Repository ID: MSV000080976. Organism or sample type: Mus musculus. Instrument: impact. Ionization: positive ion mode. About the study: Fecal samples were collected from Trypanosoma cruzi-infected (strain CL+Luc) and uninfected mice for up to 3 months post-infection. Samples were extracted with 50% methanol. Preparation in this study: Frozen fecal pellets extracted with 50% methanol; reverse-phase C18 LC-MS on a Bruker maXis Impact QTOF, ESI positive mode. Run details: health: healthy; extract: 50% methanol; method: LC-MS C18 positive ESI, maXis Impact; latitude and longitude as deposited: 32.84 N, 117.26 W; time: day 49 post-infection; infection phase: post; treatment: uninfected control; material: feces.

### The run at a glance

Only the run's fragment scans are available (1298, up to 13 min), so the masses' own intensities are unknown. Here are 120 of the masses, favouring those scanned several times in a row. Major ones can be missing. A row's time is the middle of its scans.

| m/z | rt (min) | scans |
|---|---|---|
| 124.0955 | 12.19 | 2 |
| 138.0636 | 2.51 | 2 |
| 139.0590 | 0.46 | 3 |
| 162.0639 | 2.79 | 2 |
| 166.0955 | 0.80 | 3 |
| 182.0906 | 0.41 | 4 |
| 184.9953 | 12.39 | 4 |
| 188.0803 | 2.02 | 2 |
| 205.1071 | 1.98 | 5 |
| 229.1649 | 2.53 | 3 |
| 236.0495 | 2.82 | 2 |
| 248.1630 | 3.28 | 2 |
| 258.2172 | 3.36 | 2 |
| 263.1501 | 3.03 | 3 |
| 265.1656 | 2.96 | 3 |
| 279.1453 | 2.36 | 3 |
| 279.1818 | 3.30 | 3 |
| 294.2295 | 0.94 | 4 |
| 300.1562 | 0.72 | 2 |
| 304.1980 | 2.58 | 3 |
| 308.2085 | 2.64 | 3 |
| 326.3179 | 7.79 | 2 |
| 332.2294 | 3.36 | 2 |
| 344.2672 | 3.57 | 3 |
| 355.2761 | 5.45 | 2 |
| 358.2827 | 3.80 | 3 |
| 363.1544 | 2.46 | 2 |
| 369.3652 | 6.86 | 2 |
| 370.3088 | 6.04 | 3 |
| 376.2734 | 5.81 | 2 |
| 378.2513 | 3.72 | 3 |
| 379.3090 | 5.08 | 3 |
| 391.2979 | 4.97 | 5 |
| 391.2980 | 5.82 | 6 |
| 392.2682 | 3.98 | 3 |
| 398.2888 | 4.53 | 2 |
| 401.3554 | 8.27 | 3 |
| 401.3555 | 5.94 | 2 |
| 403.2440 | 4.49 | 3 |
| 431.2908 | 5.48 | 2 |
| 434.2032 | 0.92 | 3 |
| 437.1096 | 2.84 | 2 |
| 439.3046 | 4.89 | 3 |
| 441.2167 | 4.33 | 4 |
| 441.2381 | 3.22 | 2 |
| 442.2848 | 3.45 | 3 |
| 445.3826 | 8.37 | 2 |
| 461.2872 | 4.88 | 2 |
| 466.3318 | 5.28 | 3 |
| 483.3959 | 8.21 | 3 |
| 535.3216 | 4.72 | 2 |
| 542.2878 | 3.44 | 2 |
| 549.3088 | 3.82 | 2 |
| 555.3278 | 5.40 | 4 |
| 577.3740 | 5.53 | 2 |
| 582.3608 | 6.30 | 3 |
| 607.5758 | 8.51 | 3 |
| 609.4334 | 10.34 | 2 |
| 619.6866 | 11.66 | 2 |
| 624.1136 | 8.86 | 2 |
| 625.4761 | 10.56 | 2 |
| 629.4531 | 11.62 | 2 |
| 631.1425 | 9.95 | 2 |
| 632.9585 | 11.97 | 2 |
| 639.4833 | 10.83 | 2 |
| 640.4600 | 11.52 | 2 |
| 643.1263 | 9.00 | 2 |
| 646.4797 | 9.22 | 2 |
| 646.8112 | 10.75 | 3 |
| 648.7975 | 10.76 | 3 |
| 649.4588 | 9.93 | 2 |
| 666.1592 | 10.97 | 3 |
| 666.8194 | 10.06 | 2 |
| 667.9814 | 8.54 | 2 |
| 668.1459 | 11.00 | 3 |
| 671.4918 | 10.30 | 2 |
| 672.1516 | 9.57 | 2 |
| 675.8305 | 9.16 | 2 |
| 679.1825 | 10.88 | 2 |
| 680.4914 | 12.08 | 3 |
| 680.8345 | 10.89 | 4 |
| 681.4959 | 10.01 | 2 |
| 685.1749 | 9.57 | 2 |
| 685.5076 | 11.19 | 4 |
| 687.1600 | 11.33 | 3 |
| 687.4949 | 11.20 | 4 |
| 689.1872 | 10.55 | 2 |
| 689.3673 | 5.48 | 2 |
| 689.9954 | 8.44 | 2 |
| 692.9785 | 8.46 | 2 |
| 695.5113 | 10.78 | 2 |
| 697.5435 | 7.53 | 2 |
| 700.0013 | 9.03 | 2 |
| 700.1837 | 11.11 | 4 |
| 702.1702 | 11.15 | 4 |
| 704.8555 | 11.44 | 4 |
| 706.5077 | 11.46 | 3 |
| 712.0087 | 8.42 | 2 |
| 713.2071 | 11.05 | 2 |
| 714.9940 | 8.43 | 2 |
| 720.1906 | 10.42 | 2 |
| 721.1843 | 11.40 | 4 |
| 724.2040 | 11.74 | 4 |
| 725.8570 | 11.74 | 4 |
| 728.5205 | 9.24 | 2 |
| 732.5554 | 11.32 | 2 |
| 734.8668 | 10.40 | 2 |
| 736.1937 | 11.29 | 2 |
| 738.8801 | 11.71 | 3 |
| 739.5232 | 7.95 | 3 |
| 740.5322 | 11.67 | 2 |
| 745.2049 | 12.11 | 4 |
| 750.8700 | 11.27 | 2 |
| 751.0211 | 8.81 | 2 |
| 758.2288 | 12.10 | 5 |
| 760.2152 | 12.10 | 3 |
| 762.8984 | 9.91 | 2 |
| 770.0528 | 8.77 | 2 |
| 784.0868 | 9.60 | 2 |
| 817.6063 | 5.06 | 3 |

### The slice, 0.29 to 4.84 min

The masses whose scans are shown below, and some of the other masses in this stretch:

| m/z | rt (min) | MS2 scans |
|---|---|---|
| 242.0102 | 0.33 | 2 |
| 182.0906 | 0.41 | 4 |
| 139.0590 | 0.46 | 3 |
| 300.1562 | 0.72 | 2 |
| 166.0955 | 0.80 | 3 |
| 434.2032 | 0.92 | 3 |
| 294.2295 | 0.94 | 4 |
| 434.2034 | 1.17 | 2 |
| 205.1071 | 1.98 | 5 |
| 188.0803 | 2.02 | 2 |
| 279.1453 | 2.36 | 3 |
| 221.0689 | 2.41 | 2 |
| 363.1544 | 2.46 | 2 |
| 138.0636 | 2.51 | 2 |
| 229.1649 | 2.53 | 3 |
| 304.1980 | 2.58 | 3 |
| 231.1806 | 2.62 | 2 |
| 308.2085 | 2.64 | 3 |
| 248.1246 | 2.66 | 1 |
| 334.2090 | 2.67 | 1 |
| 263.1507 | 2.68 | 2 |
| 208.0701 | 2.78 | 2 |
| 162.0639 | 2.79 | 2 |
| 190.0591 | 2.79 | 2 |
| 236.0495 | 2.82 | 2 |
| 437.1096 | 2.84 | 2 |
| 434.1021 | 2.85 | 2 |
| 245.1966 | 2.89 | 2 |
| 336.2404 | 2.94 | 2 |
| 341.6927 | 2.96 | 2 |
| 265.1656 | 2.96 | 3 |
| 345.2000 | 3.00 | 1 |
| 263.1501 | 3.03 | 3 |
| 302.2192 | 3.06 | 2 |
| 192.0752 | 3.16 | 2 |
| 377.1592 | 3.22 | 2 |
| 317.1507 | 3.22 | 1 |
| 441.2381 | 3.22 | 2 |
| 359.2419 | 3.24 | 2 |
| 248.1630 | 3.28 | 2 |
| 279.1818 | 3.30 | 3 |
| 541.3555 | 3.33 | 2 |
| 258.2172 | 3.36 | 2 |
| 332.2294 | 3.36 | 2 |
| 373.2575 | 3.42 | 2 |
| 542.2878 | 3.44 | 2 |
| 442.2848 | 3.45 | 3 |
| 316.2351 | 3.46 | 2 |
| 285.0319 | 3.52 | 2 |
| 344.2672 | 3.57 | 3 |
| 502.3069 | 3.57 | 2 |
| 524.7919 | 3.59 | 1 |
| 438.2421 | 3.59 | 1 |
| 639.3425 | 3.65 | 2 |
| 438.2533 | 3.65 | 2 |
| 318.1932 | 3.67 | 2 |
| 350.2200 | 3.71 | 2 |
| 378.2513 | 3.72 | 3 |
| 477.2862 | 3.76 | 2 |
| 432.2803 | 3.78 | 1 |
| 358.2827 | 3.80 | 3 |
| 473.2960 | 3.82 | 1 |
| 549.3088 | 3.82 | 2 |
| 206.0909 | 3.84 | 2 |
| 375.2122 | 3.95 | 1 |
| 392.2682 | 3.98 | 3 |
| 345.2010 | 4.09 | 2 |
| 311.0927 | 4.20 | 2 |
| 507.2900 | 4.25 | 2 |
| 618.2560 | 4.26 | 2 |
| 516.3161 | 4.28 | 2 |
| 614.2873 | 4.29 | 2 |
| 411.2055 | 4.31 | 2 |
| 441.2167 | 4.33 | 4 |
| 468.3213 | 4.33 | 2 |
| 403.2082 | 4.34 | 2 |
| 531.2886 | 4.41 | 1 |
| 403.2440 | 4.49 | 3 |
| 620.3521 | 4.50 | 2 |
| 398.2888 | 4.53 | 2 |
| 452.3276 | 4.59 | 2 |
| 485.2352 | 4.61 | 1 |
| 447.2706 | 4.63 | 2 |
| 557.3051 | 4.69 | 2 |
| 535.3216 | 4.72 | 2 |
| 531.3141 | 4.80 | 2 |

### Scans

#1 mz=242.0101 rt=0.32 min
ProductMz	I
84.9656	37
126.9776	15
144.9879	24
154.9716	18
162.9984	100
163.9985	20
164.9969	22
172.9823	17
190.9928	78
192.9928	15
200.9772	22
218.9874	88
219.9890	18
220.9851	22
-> Likely inorganic or metal-containing ion. Estimated probability 0.80.

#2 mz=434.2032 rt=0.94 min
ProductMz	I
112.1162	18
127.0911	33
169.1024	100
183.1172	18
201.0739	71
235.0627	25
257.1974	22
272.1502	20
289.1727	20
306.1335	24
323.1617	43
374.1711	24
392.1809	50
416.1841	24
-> Losses from the precursor: C6H10O5 to 272.1502. Fragments with one fitting formula: 169.1024 C13H13+. No formula scored well. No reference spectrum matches.

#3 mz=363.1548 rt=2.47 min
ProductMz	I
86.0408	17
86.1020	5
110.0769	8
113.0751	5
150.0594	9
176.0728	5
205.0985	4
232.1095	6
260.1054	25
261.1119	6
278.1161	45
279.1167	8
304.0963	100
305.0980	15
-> Tentative composition C16H24N2NaO6+. This ion alone may not settle the call. Estimated probability 0.54.

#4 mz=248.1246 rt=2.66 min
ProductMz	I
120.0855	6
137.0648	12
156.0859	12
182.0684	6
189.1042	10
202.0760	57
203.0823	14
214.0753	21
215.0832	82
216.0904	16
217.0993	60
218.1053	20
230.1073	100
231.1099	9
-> Likely metal adduct ion. Estimated probability 0.51.

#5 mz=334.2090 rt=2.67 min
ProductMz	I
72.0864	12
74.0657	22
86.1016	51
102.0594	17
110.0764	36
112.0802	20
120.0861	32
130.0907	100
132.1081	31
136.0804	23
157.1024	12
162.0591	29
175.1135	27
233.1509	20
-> No formula scored well. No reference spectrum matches.

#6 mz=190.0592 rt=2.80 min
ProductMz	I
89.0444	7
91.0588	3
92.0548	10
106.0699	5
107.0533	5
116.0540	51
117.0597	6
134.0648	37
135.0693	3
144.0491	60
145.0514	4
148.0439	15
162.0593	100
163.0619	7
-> Probably not a sample metabolite as such: aluminium adduct ion, AlC10H11O2+. Estimated probability 0.58.

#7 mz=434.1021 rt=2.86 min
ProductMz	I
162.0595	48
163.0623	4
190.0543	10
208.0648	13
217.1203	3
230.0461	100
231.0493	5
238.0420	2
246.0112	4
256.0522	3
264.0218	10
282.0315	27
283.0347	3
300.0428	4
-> Candidate ion formulas, none certain: C19H20N3O7S+, score 0.13. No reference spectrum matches.

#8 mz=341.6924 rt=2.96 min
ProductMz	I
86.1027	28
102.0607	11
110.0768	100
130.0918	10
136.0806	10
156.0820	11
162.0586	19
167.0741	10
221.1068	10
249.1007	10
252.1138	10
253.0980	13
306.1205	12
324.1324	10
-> No formula scored well. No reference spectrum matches.

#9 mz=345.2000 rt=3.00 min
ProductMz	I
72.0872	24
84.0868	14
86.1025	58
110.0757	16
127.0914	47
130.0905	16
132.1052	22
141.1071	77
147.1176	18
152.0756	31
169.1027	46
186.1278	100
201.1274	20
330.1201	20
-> Fragments with one fitting formula: 169.1027 C13H13+. No formula scored well. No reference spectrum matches.

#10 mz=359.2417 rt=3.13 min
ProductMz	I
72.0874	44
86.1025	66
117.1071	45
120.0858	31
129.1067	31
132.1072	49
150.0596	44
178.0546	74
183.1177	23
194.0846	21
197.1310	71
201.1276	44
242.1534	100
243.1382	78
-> No formula scored well. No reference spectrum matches.

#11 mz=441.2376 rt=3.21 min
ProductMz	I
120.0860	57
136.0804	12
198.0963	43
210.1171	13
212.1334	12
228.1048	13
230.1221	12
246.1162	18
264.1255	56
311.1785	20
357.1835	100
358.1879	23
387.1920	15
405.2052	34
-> Tentative composition C25H33N2O5+. This ion alone may not settle the call. Estimated probability 0.50.

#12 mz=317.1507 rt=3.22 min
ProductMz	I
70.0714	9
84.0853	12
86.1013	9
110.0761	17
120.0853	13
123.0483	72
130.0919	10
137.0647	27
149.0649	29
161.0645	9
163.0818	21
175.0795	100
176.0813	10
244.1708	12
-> Tentative composition C15H22N2NaO4+. This ion alone may not settle the call. Much of the strong signal is not assigned to this ion.

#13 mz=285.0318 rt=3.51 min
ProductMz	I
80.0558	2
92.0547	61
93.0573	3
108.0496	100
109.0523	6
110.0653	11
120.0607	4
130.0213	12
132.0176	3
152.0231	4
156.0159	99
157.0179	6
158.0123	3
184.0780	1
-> Candidate ion formulas, none certain: C7H14N2O6PS+, score 0.13. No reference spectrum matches.

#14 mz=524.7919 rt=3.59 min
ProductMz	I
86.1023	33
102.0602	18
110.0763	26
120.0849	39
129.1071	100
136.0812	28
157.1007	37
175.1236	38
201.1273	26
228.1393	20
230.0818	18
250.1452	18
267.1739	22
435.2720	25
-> No formula scored well. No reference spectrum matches.

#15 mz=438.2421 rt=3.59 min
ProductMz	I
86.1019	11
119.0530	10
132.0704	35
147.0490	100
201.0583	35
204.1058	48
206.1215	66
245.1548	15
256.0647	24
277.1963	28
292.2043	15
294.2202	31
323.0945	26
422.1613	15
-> Tentative composition C25H32N3O4+. This scan alone may not settle the call. Much of the strong signal is not assigned to this ion.

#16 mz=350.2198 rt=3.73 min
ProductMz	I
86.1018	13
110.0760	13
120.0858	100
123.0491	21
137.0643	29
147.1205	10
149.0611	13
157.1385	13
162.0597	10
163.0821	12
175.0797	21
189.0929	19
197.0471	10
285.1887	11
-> Tentative composition C20H32NO2S+. This scan alone may not settle the call. Estimated probability 0.58.

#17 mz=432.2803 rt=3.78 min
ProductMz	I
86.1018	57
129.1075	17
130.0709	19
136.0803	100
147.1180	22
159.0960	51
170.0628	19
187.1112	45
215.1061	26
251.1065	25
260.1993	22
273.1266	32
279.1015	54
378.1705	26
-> Fragments with one fitting formula: 147.1180 C11H15+. No formula scored well. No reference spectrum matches.

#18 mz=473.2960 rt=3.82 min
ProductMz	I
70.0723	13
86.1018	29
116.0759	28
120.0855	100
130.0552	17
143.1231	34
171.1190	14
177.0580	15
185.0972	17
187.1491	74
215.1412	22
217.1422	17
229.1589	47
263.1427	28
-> Tentative composition C22H41N4O7+. This scan alone may not settle the call.

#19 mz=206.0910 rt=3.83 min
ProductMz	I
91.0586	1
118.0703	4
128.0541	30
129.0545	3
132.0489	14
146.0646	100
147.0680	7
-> Candidate ion formulas, none certain: C8H11F3N3+, score 1.00. If right, neutral C8H10F3N3, [M+H]+. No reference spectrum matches.

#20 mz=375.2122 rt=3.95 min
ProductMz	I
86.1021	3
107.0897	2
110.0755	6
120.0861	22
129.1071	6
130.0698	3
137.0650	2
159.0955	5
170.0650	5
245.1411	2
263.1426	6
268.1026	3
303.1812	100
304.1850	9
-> Candidate ion formulas, none certain: C21H31N2O2S+, score 0.10. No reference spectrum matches.

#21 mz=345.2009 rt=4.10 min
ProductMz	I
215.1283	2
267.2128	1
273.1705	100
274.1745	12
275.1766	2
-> Candidate ion formulas, none certain: C20H29N2OS+, score 0.22. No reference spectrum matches.

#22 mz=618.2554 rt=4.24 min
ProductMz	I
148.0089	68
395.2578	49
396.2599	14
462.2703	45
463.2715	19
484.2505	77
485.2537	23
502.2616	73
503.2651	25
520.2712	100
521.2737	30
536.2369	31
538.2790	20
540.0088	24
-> Tentative composition C26H46NNaO10PS+.

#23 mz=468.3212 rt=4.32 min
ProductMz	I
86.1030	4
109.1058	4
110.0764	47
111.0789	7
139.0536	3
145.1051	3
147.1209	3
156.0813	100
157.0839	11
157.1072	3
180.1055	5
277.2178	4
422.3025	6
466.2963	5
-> Tentatively CCC=CCC=CCC=CCC=CCC=CCCCCCC(=O)NC(Cc1ncc[nH]1)C(=O)O or a related isomer (C28H41N3O3, [M+H]+). This scan alone may not settle the call. Estimated probability 0.67.
Chance of each structure for C28H41N3O3 [M+H]+: CCC=CCC=CCC=CCC=CCC=CCCCCCC(=O)NC(Cc1ncc[nH]1)C(=O)O 0.21; not listed 0.79

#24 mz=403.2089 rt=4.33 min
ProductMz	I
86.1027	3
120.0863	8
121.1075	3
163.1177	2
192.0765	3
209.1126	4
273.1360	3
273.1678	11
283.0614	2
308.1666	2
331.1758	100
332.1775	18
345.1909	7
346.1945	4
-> Tentative composition C21H32NaO6+. This ion alone may not settle the call.

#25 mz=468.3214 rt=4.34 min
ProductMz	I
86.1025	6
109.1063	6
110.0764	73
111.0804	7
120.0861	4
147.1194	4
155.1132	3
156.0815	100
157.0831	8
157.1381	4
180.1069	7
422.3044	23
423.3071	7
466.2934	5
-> Tentatively CCC=CCC=CCC=CCC=CCC=CCCCCCC(=O)NC(Cc1ncc[nH]1)C(=O)O or a related isomer (C28H41N3O3, [M+H]+). This scan alone may not settle the call. Estimated probability 0.66.
Chance of each structure for C28H41N3O3 [M+H]+: CCC=CCC=CCC=CCC=CCC=CCCCCCC(=O)NC(Cc1ncc[nH]1)C(=O)O 0.21; not listed 0.79

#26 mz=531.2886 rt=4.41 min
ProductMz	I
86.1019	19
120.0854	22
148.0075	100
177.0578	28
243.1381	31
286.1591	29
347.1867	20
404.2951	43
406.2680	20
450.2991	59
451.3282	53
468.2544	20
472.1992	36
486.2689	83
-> Losses from the precursor: CH3NO to 486.2689. Candidate ion formulas, none certain: C24H43N4O7S+, score 0.08. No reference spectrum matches.

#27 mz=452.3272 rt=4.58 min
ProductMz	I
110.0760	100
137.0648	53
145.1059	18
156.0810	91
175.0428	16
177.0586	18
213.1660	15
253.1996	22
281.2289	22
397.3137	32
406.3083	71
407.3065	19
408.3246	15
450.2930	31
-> Losses from the precursor: CH3NO to 407.3065. No formula scored well. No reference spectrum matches.

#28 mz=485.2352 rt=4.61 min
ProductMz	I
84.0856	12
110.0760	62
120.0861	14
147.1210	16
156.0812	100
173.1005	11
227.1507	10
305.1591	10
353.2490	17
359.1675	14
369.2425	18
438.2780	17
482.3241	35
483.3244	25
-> Tentative composition C24H38O8P+. This scan alone may not settle the call. Much of the strong signal is not assigned to this ion.

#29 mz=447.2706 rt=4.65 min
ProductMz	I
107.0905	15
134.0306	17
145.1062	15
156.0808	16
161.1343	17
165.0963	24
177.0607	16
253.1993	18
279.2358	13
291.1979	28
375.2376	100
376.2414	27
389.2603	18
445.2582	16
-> Tentative composition C24H40NaO6+. This ion alone may not settle the call.

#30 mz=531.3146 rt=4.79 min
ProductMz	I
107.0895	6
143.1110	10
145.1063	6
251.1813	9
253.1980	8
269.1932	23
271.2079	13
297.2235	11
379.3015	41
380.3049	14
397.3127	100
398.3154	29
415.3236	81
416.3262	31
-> Tentative composition C27H48O8P+. This scan alone may not settle the call.

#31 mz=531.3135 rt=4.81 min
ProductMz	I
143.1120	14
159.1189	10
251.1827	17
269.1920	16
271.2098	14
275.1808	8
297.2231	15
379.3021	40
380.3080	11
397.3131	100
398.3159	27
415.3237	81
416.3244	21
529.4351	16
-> Tentative composition C27H48O8P+. This scan alone may not settle the call.

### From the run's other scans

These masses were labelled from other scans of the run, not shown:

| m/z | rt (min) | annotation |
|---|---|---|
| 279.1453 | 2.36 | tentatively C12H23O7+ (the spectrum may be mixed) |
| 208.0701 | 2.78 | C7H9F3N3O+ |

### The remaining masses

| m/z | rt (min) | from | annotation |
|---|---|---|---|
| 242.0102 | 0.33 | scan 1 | probably an inorganic or metal-containing ion |
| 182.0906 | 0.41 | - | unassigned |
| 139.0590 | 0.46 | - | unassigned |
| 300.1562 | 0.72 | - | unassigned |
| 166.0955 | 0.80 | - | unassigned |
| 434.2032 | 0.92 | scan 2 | unassigned |
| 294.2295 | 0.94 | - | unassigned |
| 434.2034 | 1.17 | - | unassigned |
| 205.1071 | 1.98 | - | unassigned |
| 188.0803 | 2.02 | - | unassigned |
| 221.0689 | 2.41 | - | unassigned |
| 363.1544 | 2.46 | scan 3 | tentatively C16H24N2NaO6+ |
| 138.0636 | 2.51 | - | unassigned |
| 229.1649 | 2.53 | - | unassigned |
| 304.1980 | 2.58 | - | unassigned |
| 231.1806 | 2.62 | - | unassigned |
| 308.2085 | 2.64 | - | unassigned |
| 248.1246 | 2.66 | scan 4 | probably a metal adduct ion |
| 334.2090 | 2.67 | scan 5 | unassigned |
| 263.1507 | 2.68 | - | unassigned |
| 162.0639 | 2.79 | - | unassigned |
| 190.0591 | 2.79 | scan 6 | probably an aluminium adduct ion |
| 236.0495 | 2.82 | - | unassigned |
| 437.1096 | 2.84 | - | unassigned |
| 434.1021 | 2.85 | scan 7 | unassigned |
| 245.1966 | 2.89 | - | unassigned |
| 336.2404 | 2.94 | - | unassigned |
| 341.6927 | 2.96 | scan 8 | unassigned |
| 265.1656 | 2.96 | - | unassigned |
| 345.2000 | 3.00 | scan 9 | unassigned |
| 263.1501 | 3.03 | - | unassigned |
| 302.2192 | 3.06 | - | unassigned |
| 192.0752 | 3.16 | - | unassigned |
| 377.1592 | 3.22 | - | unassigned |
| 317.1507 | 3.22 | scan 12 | tentatively C15H22N2NaO4+ (the spectrum may be mixed) |
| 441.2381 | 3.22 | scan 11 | tentatively C25H33N2O5+ |
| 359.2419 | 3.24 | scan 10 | unassigned |
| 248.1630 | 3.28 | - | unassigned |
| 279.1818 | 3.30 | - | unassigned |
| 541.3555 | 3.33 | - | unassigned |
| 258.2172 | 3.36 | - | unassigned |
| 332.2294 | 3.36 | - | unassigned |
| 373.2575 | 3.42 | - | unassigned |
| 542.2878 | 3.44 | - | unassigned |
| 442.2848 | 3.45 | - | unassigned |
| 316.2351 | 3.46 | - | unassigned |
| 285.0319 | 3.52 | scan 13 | unassigned |
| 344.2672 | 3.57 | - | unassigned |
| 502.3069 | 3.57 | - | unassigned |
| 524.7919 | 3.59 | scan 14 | unassigned |
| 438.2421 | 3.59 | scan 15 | tentatively C25H32N3O4+ (the spectrum may be mixed) |
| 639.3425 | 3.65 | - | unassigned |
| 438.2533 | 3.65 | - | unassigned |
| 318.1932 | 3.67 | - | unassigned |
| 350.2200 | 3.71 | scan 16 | tentatively C20H32NO2S+ |
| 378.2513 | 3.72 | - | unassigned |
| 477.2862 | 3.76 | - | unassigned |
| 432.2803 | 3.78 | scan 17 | unassigned |
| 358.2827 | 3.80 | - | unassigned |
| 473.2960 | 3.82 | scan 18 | tentatively C22H41N4O7+ |
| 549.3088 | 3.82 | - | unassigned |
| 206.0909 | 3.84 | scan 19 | unassigned |
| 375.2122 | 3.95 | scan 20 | unassigned |
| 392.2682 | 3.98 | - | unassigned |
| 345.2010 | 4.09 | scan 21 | unassigned |
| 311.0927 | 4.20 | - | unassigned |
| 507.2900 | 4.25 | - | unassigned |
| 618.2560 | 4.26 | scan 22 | tentatively C26H46NNaO10PS+ |
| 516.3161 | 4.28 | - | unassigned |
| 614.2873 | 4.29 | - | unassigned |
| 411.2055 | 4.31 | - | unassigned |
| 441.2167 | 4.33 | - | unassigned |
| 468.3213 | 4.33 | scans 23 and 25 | tentatively CCC=CCC=CCC=CCC=CCC=CCCCCCC(=O)NC(Cc1ncc[nH]1)C(=O)O or an isomer, C28H41N3O3 [M+H]+ |
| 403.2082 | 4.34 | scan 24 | tentatively C21H32NaO6+ |
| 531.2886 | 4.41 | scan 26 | unassigned |
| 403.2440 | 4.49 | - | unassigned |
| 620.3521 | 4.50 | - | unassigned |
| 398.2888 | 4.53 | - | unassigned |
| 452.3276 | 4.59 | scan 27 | unassigned |
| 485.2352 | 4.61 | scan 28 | tentatively C24H38O8P+ (the spectrum may be mixed) |
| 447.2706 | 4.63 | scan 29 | tentatively C24H40NaO6+ |
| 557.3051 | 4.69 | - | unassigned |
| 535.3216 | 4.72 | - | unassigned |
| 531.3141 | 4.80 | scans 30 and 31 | tentatively C27H48O8P+ |